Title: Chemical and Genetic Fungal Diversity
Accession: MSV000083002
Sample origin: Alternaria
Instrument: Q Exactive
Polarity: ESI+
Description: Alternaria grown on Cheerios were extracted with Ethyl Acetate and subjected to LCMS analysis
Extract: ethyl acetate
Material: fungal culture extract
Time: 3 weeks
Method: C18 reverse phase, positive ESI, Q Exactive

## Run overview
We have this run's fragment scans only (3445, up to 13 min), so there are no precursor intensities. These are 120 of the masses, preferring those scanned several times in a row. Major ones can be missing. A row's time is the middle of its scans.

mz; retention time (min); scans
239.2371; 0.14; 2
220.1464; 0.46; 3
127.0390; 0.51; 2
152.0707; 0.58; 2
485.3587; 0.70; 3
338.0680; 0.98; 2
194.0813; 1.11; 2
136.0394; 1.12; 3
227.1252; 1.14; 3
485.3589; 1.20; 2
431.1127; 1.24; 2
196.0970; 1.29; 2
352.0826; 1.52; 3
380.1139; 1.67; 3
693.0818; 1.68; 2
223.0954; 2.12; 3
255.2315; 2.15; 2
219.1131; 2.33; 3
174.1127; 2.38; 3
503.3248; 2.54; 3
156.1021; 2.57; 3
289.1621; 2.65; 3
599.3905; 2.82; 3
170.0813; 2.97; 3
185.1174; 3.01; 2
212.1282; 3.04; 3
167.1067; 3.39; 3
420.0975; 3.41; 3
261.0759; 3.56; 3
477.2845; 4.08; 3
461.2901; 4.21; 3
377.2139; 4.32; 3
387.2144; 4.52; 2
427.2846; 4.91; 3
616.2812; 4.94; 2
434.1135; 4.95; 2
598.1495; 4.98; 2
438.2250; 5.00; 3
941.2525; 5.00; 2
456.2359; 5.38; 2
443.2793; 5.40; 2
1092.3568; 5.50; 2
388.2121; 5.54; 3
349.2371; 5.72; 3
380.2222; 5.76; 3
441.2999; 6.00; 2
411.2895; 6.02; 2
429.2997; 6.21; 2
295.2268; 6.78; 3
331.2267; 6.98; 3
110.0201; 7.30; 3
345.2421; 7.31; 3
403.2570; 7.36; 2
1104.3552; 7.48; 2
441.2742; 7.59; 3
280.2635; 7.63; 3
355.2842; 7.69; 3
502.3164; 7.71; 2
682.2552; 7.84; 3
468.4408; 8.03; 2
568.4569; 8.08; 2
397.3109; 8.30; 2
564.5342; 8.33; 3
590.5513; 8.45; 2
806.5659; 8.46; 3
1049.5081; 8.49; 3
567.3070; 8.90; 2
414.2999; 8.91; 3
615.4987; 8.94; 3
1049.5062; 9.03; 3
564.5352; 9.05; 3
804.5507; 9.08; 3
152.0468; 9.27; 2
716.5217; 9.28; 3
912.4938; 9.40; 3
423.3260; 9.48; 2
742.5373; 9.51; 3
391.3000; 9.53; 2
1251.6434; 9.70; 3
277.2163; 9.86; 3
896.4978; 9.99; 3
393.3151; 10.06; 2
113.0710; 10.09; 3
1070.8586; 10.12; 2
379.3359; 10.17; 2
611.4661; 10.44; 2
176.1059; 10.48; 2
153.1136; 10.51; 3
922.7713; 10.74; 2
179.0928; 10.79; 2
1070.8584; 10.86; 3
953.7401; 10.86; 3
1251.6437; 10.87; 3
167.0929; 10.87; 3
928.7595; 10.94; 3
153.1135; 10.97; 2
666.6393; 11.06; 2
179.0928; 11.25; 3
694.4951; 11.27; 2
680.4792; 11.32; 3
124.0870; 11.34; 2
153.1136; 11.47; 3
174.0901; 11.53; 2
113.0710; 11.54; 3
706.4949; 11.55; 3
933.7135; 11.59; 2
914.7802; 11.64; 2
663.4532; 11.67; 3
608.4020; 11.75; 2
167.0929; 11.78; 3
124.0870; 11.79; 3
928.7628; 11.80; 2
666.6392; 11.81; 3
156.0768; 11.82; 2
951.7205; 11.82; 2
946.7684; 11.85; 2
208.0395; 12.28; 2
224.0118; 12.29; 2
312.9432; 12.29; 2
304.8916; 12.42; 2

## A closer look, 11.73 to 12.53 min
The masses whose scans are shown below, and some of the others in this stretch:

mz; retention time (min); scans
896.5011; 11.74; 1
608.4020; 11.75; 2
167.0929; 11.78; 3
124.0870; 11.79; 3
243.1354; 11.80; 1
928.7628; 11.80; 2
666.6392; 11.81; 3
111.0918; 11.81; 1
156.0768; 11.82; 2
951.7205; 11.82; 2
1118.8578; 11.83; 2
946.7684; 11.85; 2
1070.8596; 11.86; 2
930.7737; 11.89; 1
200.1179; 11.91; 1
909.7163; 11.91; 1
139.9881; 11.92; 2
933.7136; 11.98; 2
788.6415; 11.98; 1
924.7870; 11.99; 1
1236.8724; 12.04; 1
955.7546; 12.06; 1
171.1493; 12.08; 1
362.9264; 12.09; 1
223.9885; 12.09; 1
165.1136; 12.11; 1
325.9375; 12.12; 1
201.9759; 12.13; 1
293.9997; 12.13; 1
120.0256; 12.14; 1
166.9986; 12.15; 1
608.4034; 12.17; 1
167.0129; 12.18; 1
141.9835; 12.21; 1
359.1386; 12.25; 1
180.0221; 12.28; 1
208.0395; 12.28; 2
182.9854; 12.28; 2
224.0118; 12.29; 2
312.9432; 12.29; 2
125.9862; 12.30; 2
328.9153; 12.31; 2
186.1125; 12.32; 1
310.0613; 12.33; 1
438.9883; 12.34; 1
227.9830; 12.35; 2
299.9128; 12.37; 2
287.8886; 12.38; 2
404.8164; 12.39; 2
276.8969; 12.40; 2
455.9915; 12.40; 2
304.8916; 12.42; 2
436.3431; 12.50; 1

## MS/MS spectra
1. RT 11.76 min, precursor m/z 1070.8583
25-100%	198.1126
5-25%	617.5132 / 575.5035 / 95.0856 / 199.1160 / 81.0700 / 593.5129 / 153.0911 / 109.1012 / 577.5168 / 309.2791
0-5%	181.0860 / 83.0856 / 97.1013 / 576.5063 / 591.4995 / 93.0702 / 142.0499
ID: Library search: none. Formula: undetermined. Fragments with one fitting formula: 153.0911 C9H13O2+, 109.1012 C8H13+, 95.0856 C7H11+, 81.0700 C6H9+.

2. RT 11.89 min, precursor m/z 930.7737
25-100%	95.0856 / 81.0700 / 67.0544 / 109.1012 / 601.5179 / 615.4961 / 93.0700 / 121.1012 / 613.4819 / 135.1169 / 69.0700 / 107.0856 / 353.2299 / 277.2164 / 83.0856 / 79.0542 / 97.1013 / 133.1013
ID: Ion C57H104NO8+, likely [M+NH4]+ of C57H100O8; structure open.

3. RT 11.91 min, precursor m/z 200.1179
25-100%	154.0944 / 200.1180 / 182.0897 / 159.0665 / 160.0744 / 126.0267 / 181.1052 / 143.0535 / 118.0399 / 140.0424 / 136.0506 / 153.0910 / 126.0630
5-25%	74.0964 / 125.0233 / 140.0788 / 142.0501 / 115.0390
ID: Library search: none. Formula: undetermined. Fragments with one fitting formula: 118.0399 C6H4N3+, 74.0964 C4H12N+.

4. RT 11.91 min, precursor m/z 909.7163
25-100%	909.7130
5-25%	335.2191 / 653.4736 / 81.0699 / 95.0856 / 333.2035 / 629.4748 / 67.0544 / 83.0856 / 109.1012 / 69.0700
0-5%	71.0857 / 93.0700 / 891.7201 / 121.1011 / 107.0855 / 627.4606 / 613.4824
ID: Assigned ions: 653.4736 C39H66NaO6+, 335.2191 C18H32NaO4+, 81.0699 C6H9+. Best ion formula, uncertain: C55H98NaO8+.

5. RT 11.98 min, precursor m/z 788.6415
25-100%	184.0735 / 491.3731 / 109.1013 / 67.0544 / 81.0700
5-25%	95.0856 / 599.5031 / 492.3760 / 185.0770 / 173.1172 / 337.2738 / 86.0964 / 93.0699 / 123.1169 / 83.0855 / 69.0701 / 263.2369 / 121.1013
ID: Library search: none. Formula: undetermined. Fragments with one fitting formula: 173.1172 C9H17O3+, 109.1013 C8H13+, 95.0856 C7H11+, 81.0700 C6H9+, 67.0544 C5H7+.

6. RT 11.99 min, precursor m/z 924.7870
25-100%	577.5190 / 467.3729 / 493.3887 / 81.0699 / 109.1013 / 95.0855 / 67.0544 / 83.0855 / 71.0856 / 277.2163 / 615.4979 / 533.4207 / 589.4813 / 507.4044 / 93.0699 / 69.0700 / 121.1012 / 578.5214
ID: Best ion formula, uncertain: C55H106NO9+. This ion alone may not settle the call.

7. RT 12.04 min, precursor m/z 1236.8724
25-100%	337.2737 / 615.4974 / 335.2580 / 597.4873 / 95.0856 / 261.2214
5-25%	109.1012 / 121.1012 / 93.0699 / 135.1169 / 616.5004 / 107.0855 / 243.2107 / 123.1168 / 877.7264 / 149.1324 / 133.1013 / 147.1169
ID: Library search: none. Formula: undetermined. Fragments with one fitting formula: 135.1169 C10H15+, 121.1012 C9H13+, 109.1012 C8H13+, 95.0856 C7H11+, 93.0699 C7H9+.

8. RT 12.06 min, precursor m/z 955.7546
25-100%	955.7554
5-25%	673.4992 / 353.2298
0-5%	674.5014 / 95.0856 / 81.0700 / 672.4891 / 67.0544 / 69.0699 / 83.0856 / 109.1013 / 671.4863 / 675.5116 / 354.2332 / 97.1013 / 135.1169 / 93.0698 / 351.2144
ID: Fragments: 353.2298 C18H34NaO5+, 95.0856 C7H11+, 81.0700 C6H9+. Best ion formula, uncertain: C57H104NaO9+.

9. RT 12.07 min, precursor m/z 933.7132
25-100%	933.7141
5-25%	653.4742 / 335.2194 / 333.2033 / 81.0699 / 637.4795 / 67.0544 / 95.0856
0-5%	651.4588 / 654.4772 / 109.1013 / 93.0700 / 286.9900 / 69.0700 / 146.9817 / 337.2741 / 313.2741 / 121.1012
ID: Peaks explained: 653.4742 C39H66NaO6+, 335.2194 C18H32NaO4+, 333.2033 C18H30NaO4+, 81.0699 C6H9+. Best ion formula, uncertain: C57H98NaO8+.

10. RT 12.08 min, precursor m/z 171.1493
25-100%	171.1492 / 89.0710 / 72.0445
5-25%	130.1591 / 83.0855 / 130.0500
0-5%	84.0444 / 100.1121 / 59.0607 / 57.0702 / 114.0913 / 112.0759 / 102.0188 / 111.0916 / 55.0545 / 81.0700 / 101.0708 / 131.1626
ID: Ion C9H19N2O+, likely [M+H]+ of C9H18N2O; structure open.
Ranked candidates for C9H18N2O [M+H]+: 3-Cyclohexyl-1,1-dimethylurea, CN(C)C(=O)NC1CCCCC1, p=0.24; something else, p=0.76

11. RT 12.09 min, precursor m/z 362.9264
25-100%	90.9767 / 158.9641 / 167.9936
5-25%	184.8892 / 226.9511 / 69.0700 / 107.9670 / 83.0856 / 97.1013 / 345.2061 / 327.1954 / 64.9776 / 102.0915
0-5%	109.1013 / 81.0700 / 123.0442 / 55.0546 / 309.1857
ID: Reads as salt cluster ion. This scan alone may not settle the call.

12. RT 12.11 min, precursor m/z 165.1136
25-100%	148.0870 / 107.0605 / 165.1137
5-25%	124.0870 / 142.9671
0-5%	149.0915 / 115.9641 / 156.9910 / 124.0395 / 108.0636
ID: Ion C8H13N4+, likely [M+H]+ of C8H12N4; structure open.
Ranked candidates for C8H12N4 [M+H]+: 5-ethanimidoyl-2,6-dimethylpyrimidin-4-amine, CC(=N)c1c(C)nc(C)nc1N, p=0.13; something else, p=0.87

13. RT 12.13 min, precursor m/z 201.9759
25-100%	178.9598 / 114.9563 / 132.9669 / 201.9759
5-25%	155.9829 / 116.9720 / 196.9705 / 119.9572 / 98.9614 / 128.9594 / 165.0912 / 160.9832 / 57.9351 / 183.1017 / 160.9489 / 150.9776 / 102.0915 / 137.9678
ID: Reads as inorganic or metal-containing ion.

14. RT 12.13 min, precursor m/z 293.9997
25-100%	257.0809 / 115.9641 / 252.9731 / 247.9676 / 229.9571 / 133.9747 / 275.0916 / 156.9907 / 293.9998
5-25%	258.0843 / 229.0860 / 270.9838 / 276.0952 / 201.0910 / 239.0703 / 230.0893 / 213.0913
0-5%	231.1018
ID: Reads as inorganic or metal-containing ion. This scan alone may not settle the call.

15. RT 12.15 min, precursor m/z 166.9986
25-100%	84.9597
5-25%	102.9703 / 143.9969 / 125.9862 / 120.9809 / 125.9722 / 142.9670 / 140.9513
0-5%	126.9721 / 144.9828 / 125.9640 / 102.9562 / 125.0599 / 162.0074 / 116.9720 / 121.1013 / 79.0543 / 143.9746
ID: Reads as inorganic or metal-containing ion.

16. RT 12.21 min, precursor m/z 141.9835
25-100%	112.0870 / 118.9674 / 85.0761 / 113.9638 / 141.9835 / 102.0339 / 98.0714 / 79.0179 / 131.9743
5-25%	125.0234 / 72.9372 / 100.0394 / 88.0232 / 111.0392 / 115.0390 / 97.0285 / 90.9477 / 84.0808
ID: Reads as inorganic or metal-containing ion. This scan alone may not settle the call.

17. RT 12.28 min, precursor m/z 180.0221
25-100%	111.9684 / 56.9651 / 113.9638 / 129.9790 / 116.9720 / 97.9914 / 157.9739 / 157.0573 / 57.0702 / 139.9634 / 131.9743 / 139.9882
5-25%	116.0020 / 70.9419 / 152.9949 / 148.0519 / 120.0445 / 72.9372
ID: Reads as inorganic or metal-containing ion.

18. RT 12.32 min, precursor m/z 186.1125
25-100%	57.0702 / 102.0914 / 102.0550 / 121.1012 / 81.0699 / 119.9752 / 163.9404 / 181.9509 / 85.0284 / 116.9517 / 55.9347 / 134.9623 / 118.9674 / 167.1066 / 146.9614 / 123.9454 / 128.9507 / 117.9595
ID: Fragment formulas: 102.0914 C5H12NO+, 57.0702 C4H9+. Ion C9H16NO3+, likely [M+H]+ of C9H15NO3; structure open. Some main peaks are unassigned, so the spectrum may be mixed.

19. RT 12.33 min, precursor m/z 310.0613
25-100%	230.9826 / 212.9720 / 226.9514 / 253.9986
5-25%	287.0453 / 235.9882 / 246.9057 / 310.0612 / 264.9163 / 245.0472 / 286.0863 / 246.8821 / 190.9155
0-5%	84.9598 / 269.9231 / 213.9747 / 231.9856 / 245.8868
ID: Reads as inorganic or metal-containing ion.

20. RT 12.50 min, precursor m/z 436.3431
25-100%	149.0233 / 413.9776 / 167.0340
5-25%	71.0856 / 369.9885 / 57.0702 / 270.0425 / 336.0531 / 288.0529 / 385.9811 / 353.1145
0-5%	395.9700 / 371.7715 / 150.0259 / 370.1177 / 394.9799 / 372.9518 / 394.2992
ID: Ion C26H46NO4+, likely [M+NH4]+ of C26H42O4; structure open. Likely class: Benzene and substituted derivatives. This scan alone may not settle the call.

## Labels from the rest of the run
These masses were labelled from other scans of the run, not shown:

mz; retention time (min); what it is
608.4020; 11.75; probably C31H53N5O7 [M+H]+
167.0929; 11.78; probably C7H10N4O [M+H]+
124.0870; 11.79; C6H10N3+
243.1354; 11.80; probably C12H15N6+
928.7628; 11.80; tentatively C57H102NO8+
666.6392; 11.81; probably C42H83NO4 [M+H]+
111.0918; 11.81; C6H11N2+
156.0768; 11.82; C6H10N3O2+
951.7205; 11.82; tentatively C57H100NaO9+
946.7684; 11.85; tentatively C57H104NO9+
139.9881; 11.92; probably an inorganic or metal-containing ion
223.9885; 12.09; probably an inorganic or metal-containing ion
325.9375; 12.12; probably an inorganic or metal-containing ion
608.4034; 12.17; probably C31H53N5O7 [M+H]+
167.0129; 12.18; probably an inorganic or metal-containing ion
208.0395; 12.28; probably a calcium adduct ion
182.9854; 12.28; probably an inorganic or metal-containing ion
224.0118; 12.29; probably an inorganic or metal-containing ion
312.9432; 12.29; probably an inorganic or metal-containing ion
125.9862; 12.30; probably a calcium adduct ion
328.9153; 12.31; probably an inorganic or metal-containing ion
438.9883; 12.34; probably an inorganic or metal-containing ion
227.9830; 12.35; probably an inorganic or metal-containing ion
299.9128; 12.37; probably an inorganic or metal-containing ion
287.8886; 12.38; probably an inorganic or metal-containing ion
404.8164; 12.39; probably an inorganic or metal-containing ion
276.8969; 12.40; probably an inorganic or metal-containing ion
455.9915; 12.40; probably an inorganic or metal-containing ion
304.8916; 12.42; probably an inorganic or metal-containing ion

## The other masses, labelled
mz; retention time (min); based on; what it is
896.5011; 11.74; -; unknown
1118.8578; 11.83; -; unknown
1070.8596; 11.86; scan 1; unknown
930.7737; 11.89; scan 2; probably C57H100O8 [M+NH4]+
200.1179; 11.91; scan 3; unknown
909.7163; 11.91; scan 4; tentatively C55H98NaO8+
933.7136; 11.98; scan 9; tentatively C57H98NaO8+
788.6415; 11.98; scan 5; unknown
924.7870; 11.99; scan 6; tentatively C55H106NO9+
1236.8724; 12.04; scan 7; unknown
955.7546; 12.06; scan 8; tentatively C57H104NaO9+
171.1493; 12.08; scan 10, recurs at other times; probably C9H18N2O [M+H]+ (perhaps background, or a peak's tail)
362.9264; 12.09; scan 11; probably a salt cluster ion
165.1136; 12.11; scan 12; probably C8H12N4 [M+H]+
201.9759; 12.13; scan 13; probably an inorganic or metal-containing ion
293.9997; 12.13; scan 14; probably an inorganic or metal-containing ion
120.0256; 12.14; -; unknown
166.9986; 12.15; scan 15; probably an inorganic or metal-containing ion
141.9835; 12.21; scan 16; probably an inorganic or metal-containing ion
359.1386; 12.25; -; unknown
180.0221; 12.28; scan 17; probably an inorganic or metal-containing ion
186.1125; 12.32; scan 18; probably C9H15NO3 [M+H]+ (the spectrum may be mixed)
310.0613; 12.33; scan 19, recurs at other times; probably an inorganic or metal-containing ion (perhaps background, or a peak's tail)
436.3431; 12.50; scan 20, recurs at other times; probably C26H42O4 [M+NH4]+ (perhaps background, or a peak's tail)